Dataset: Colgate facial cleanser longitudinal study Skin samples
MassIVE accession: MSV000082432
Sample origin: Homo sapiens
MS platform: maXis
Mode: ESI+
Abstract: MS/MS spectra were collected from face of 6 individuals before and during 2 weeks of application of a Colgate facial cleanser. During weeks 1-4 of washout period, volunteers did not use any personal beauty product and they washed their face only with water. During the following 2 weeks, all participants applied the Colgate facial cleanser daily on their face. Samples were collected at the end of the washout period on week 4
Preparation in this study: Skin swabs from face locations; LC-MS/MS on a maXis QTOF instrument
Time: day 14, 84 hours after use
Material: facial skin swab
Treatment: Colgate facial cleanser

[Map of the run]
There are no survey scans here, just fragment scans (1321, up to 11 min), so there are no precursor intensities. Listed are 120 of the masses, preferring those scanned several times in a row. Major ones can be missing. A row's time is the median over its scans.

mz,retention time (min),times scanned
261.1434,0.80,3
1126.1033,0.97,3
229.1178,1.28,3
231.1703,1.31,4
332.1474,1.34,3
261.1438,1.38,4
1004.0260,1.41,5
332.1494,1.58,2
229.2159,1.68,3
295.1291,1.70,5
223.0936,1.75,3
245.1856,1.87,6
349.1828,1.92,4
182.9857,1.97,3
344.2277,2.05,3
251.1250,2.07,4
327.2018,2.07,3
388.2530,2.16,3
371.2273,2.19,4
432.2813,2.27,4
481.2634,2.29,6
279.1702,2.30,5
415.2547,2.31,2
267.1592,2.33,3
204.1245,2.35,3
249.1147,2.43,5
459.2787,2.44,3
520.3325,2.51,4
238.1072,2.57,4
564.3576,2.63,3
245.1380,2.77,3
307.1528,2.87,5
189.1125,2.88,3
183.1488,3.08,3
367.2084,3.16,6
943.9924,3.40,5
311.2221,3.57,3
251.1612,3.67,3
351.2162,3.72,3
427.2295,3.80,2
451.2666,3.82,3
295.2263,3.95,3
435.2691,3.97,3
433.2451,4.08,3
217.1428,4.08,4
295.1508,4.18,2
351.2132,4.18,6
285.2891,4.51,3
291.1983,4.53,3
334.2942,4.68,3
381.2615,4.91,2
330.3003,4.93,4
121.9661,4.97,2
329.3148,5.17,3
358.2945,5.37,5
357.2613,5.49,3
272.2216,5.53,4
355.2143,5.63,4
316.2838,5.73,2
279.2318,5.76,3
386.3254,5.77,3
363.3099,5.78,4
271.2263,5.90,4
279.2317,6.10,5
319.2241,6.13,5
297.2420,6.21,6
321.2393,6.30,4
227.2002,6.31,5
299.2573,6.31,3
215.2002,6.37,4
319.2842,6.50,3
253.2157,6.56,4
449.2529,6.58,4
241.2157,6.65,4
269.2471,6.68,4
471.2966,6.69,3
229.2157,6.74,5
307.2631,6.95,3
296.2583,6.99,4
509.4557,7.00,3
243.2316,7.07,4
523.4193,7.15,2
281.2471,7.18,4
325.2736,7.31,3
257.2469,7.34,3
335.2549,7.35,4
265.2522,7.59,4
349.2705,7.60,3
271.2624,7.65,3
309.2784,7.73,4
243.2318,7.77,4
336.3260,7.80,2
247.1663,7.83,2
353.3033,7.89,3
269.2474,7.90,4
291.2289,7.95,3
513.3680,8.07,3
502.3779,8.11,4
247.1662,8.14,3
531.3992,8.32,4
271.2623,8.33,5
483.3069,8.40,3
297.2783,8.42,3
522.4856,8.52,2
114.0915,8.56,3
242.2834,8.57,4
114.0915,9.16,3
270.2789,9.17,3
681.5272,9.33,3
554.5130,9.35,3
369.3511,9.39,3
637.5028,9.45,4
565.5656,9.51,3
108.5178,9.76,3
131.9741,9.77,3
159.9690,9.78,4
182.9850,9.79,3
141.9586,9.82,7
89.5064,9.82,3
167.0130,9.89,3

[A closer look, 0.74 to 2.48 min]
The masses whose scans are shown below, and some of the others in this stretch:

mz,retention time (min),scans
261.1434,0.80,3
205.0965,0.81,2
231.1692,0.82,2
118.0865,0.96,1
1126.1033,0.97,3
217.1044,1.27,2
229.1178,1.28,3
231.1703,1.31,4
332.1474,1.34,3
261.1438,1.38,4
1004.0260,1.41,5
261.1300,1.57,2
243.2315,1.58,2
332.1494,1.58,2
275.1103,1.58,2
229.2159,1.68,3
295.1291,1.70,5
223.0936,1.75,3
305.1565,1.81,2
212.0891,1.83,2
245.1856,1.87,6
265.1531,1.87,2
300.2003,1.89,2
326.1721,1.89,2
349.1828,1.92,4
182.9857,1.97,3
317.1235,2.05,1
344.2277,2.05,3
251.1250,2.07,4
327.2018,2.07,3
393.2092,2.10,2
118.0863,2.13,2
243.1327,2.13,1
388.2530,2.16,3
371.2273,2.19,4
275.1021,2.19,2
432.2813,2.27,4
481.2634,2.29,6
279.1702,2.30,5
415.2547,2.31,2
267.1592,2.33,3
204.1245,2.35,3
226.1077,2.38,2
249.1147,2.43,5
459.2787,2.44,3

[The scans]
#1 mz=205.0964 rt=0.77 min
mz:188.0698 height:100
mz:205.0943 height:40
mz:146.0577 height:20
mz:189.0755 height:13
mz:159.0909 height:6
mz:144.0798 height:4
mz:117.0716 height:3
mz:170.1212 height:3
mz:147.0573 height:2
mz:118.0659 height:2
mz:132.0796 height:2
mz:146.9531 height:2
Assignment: Tryptophan, C11H12N2O2, [M+H]+, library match (level 2). SMILES NC(Cc1c[nH]c2ccccc12)C(=O)O The spectrum does not separate it from O=C(O)CNCc1c[nH]c2ccccc12. Class: Organoheterocyclic compounds > Indoles and derivatives.
Peak formulas, by exact mass:
- 118.0659 C8H8N+ (loss of C3H5NO2)
- 132.0796 C9H10N+ (loss of C2H3NO2)
- 144.0798 C10H10N+ (loss of CH3NO2)
- 159.0909 C10H11N2+ (loss of CH2O2)
- 188.0698 C11H10NO2+ (loss of NH3)

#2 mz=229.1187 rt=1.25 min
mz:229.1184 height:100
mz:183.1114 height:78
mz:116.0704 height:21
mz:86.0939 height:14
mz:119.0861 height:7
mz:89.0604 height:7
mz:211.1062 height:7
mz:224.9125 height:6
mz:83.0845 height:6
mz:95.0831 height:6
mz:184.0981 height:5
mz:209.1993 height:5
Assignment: Ion C10H17N2O4+, likely [M+H]+ of C10H16N2O4; structure open. (p = 0.88). Likely class: Carboxylic acids and derivatives.
Peak formulas, by exact mass:
- 83.0845 C6H11+ (loss of C4H6N2O4)
- 89.0604 C4H9O2+ (loss of C6H8N2O2)
- 116.0704 C5H10NO2+ (loss of C5H7NO2)
- 119.0861 C9H11+ (loss of CH6N2O4)
- 183.1114 C9H15N2O2+ (loss of CH2O2)
- 211.1062 C10H15N2O3+ (loss of H2O)
- 229.1184 precursor
Structure candidates for C10H16N2O4 [M+H]+, most likely first:
- Pyroglutamylvaline, CC(C)C(NC(=O)C1CCC(=O)N1)C(=O)O, p=30%
- 3-(3,6-dioxo-5-propan-2-ylpiperazin-2-yl)propanoic acid, CC(C)C1NC(=O)C(CCC(=O)O)NC1=O, p=11%
- something else, p=59%

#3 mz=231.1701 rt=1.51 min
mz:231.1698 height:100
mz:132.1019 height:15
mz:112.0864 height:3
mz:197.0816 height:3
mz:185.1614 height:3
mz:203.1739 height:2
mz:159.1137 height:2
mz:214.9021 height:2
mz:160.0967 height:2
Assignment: Ion C11H23N2O3+, likely [M+H]+ of C11H22N2O3; structure open. (p = 0.91). Likely class: Carboxylic acids and derivatives.
Peak formulas, by exact mass:
- 132.1019 C6H14NO2+ (loss of C5H9NO)
- 159.1137 C7H15N2O2+ (loss of C4H8O)
- 160.0967 C7H14NO3+ (loss of C4H9N)
- 203.1739 C10H23N2O2+ (loss of CO)
- 231.1698 precursor
Structure candidates for C11H22N2O3 [M+H]+, most likely first:
- Valylleucine, CC(C)CC(NC(=O)C(N)C(C)C)C(=O)O, p=14%
- 2-(5-aminopentanoylamino)-4-methylpentanoic acid, CC(C)CC(NC(=O)CCCCN)C(=O)O, p=9%
- something else, p=77%

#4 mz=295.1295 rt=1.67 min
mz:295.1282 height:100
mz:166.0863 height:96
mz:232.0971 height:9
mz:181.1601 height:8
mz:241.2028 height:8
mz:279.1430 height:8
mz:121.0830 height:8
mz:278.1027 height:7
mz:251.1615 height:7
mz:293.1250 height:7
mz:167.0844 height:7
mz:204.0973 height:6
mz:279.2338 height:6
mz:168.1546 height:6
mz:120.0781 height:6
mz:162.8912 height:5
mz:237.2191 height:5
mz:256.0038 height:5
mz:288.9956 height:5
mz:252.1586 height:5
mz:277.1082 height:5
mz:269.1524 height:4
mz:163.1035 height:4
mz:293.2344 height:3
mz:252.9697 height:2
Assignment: Ion C14H19N2O5+, likely [M+H]+ of C14H18N2O5; structure open. (p = 0.96). Likely class: Carboxylic acids and derivatives.
Peak formulas, by exact mass:
- 166.0863 C9H12NO2+ (loss of C5H7NO3)
- 167.0844 C13H11+
- 232.0971 C13H14NO3+ (loss of CH5NO2)
- 278.1027 C14H16NO5+ (loss of NH3)
Structure candidates for C14H18N2O5 [M+H]+, most likely first:
- Glutamylphenylalanine, NC(CCC(=O)NC(Cc1ccccc1)C(=O)O)C(=O)O, p=43%
- 4-amino-4-[(1-carboxy-2-phenylethyl)carbamoyl]butanoic acid, NC(CCC(=O)O)C(=O)NC(Cc1ccccc1)C(=O)O, p=3%
- something else, p=54%

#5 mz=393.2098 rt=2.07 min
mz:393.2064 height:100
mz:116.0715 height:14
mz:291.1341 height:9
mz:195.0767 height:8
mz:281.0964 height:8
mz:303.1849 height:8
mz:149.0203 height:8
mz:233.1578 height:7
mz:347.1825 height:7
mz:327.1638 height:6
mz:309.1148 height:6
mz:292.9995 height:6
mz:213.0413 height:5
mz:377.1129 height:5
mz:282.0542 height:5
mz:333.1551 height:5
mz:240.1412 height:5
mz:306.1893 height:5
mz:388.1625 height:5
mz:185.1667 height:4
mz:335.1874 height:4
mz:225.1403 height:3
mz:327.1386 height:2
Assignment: Best ion formula, uncertain: C16H34NaO9+. This ion alone may not settle the call.

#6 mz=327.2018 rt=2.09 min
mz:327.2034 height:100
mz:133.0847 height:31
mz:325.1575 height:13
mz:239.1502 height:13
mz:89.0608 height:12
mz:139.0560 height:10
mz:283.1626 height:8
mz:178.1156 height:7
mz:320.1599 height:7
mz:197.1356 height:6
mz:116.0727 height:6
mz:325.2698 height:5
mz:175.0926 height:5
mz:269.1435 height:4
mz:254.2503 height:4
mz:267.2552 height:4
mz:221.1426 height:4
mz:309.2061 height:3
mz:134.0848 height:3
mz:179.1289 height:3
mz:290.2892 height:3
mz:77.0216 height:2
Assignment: heptaethylene glycol, OCCOCCOCCOCCOCCOCCOCCO; C14H30O8, [M+H]+. No standard was run.

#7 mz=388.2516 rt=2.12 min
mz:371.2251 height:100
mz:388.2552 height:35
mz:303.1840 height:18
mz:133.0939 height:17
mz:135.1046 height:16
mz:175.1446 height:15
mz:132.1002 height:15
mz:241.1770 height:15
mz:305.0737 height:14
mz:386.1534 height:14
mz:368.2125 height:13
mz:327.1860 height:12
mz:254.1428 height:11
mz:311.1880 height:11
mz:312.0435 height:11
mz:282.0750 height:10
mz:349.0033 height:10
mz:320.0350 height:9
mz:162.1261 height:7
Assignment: Ion formula C16H38NO9+; adduct and structure open. A better scan would help confirm this.

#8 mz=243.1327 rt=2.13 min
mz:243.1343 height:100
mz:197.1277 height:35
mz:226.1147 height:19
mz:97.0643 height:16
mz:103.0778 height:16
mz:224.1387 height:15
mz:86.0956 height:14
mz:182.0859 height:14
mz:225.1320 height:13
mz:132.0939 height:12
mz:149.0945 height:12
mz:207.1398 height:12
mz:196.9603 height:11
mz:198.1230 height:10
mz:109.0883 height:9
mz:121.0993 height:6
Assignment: Ion formula C11H19N2O4+; adduct and structure open. A better scan would help confirm this.

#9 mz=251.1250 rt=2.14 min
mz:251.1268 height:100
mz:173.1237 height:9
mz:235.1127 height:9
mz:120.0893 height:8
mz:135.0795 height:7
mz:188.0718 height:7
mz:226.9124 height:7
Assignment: Best ion formula, uncertain: C12H20NaO4+. A better scan would help confirm this.

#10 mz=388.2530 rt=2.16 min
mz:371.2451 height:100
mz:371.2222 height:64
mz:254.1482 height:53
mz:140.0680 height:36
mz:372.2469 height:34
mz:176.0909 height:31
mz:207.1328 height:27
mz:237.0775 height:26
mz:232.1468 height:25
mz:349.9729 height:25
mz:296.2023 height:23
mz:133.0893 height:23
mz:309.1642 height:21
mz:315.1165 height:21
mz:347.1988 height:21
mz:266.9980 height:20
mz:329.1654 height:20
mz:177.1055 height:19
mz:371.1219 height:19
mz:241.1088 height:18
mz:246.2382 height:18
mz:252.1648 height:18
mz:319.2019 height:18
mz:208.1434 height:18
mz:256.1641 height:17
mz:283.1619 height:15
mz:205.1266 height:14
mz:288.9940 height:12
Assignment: Best ion formula, uncertain: C20H35N3NaO3+. A better scan would help confirm this.

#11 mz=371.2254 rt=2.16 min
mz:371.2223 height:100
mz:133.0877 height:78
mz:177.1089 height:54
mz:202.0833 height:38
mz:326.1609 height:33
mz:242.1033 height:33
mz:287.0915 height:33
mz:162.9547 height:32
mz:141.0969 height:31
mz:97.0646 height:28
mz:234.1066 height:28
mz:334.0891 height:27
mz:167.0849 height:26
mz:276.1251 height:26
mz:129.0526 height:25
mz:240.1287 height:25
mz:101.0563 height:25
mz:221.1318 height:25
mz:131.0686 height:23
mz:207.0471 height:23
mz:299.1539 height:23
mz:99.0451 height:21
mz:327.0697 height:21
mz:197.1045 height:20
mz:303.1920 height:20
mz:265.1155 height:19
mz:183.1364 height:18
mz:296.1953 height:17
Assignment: Neutral losses: C2H5NO2 to 296.1953. Low-mass fragments fit 99.0451 C5H7O2+.

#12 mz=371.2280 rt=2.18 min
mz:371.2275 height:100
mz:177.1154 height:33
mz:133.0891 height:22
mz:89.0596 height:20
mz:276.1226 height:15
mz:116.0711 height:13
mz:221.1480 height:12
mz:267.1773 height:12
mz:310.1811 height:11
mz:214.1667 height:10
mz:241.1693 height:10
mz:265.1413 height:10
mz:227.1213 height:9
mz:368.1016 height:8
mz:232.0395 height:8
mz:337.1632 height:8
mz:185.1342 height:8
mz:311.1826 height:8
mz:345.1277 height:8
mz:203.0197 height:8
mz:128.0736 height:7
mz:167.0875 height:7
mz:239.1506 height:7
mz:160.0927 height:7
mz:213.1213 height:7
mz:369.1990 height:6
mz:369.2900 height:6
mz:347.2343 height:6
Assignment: Ion formula C16H35O9+; adduct and structure open. A better scan would help confirm this. Much of the strong signal is not assigned to this ion.

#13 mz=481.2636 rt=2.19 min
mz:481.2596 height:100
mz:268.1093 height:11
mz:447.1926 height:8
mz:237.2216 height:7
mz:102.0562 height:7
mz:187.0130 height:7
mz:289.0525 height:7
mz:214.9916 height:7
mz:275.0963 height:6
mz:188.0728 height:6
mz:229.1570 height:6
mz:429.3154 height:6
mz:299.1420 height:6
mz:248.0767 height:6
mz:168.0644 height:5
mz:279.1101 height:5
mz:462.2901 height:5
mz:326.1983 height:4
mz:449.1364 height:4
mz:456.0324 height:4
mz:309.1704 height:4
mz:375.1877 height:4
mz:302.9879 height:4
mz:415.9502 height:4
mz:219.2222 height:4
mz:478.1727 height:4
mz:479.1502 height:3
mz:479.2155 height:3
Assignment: Best ion formula, uncertain: C20H42NaO11+. This ion alone may not settle the call.

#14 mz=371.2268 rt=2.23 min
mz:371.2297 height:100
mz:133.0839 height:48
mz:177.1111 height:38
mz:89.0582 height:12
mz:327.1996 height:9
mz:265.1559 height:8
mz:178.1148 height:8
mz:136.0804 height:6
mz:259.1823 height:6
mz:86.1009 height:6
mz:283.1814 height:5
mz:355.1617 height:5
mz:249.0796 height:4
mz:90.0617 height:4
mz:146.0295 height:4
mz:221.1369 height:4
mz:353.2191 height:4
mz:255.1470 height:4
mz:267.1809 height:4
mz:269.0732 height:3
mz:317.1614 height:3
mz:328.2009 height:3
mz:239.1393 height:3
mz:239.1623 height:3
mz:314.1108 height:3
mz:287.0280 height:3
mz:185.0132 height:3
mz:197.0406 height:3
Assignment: Ion formula C16H35O9+; adduct and structure open.

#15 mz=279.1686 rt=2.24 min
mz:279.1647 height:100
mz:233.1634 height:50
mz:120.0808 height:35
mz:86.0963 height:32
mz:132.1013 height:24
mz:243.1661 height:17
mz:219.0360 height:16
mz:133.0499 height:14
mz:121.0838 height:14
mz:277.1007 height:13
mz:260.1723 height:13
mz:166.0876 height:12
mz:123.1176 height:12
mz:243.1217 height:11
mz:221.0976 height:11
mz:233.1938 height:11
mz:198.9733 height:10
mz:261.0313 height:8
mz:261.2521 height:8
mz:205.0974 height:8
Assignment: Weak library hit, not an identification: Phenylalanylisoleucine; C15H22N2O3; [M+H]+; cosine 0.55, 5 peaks. Candidate ion formulas, none certain: C15H23N2O3+, score 0.51. Top candidate: [M+H]+ of C15H22N2O3. Assuming C15H23N2O3+: fragment formulas: 233.1634 C14H21N2O+, 205.0974 C11H13N2O2+, 132.1013 C6H14NO2+, 123.1176 C9H15+, 120.0808 C8H10N+, 86.0963 C5H12N+. Neutral losses: CH2O2 to 233.1634.

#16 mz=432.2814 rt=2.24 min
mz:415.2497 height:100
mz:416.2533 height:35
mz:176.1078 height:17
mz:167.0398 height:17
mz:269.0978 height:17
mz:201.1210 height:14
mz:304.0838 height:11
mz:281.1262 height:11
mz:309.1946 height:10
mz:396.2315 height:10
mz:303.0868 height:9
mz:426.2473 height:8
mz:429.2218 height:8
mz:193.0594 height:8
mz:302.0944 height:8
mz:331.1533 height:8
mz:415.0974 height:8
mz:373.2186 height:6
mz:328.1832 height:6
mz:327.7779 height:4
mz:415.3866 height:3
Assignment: [M+NH4]+ of C18H38O10, probably Nonaethylene glycol, OCCOCCOCCOCCOCCOCCOCCOCCOCCO. (p = 0.78). Likely class: Organooxygen compounds. A better scan would help confirm this.
Peak formulas, by exact mass:
- 176.1078 C11H14NO+
- 415.2497 C18H39O10+ (loss of NH3)
Structure candidates for C18H38O10 [M+NH4]+, most likely first:
- Nonaethylene glycol, OCCOCCOCCOCCOCCOCCOCCOCCOCCO, p=78%
- something else, p=22%

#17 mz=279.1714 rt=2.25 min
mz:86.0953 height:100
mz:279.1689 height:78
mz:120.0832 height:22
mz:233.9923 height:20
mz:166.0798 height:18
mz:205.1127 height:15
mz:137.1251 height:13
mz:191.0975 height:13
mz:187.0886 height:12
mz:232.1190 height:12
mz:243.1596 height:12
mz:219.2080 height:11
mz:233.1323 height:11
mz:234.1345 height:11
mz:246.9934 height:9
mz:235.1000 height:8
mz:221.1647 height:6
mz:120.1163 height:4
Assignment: Ion formula C15H23N2O3+; adduct and structure open. A better scan would help confirm this.

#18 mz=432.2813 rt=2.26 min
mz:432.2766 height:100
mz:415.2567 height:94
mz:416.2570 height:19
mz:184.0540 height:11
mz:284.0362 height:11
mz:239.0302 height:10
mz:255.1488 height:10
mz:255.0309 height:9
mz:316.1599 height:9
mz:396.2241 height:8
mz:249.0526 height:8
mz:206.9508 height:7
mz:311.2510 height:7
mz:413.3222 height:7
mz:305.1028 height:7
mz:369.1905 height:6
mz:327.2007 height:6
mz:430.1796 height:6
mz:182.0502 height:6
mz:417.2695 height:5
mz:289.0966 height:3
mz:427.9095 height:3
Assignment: Best ion formula, uncertain: C18H42NO10+. A better scan would help confirm this.

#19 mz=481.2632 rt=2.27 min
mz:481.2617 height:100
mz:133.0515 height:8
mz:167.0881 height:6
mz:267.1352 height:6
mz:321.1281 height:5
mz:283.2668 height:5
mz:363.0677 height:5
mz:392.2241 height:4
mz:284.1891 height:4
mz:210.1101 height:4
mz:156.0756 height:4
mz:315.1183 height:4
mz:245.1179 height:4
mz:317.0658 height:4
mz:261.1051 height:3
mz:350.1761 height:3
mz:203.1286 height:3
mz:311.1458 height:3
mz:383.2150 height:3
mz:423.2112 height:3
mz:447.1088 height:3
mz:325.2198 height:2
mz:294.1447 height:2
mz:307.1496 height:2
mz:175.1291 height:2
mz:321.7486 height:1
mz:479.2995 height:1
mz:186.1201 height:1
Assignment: Ion formula C20H42NaO11+; adduct and structure open. This ion alone may not settle the call.

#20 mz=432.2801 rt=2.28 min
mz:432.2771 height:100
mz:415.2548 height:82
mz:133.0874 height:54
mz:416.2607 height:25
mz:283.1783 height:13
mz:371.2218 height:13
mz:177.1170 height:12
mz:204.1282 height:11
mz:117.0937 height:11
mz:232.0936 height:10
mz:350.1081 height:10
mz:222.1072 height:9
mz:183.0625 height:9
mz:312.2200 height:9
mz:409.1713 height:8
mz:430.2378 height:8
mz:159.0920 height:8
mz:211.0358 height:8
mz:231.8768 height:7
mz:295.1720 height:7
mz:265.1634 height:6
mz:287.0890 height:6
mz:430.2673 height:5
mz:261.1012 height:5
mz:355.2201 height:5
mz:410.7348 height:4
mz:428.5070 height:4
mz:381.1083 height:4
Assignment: Best ion formula, uncertain: C18H42NO10+. This ion alone may not settle the call. (p = 0.87).
Peak formulas, by exact mass:
- 415.2548 C18H39O10+ (loss of NH3)
- 432.2771 precursor

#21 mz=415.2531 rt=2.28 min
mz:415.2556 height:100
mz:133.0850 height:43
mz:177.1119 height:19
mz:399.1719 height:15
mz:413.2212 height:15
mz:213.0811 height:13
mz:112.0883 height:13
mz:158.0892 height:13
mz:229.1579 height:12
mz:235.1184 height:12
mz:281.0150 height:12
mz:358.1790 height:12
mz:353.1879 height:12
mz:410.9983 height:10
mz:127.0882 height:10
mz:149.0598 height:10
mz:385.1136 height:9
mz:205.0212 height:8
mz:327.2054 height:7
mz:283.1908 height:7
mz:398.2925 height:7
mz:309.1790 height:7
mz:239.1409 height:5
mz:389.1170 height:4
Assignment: Elutes with scan 16, and the two masses fit one molecule, C18H38O10, as [M+NH4]+ there and [M+H]+ here. [M+H]+ of C18H38O10, probably Nonaethylene glycol, OCCOCCOCCOCCOCCOCCOCCOCCOCCO.

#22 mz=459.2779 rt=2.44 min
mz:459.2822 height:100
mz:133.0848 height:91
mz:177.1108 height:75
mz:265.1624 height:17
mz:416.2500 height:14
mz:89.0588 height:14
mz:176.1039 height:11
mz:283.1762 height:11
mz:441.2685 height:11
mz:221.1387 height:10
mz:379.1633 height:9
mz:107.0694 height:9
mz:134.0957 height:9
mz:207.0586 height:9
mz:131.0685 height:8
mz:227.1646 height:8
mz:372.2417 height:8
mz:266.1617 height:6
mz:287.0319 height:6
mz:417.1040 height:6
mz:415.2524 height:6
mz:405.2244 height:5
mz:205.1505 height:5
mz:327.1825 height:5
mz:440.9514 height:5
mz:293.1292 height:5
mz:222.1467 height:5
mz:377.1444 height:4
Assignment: Ion formula C20H43O11+; adduct and structure open. (p = 1.00). Likely class: Organooxygen compounds.
Peak formulas, by exact mass:
- 89.0588 C4H9O2+
- 107.0694 C4H11O3+
- 133.0848 C6H13O3+
- 177.1108 C8H17O4+
- 221.1387 C10H21O5+
- 227.1646 C13H23O3+
- 265.1624 C12H25O6+ (loss of C8H18O5)
- 283.1762 C12H27O7+ (loss of C8H16O4)
- 415.2524 C18H39O10+ (loss of C2H4O)
- 441.2685 C20H41O10+ (loss of H2O)
- 459.2822 precursor

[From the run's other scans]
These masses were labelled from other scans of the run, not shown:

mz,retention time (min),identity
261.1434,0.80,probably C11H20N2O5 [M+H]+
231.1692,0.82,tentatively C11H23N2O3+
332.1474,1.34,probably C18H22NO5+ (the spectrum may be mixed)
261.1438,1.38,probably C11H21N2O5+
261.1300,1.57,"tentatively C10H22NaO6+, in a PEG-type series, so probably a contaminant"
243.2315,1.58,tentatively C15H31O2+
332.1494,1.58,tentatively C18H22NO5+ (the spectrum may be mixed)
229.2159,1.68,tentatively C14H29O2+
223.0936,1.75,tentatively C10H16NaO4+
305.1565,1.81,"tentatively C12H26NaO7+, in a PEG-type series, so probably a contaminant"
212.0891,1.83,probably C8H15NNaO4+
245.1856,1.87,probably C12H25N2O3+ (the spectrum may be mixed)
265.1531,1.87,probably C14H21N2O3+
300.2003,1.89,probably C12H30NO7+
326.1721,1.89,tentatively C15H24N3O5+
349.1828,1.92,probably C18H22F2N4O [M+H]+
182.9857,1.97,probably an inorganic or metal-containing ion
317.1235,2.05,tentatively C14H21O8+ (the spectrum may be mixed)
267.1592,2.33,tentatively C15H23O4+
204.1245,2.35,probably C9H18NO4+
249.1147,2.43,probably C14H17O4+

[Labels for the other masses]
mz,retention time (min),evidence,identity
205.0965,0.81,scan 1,"putatively Tryptophan or an isomer, C11H12N2O2 [M+H]+"
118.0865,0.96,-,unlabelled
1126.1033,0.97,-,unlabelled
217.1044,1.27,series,"probably an ethoxylated polymer, in a series 44.026 Da apart in neutral mass"
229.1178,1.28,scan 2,probably C10H16N2O4 [M+H]+
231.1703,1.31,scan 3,probably C11H22N2O3 [M+H]+
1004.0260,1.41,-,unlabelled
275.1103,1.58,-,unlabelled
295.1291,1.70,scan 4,probably C14H18N2O5 [M+H]+
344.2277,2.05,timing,"probably [M+NH4]+ of the molecule that gives 327.2018 (likely heptaethylene glycol), usually a lab contaminant"
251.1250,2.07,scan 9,tentatively C12H20NaO4+
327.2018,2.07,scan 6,"likely heptaethylene glycol, C14H30O8 [M+H]+, usually a lab contaminant"
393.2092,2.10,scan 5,"tentatively C16H34NaO9+, in a PEG-type series, so probably a contaminant"
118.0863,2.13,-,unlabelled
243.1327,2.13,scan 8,probably C11H19N2O4+
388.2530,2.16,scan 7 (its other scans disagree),probably C16H38NO9+
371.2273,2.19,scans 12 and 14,"probably C16H35O9+ (the spectrum may be mixed), in a PEG-type series, so probably a contaminant"
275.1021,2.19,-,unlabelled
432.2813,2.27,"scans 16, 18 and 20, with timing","probably [M+NH4]+ of the molecule that gives 415.2547 (likely Nonaethylene glycol), usually a lab contaminant"
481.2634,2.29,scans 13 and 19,tentatively C20H42NaO11+
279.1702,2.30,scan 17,probably C15H23N2O3+
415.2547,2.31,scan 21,"likely Nonaethylene glycol, C18H38O10 [M+H]+, usually a lab contaminant"
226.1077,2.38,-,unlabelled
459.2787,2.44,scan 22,"C20H43O11+, in a PEG-type series, so probably a contaminant"

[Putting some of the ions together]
- At 2.07 min, 2 masses probably come from one molecule, likely heptaethylene glycol (C14H30O8), usually a lab contaminant: 327.2018 [M+H]+ and 344.2277 [M+NH4]+.
- At 2.31 min, 2 masses probably come from one molecule, likely Nonaethylene glycol (C18H38O10), usually a lab contaminant: 415.2547 [M+H]+ and 432.2813 [M+NH4]+.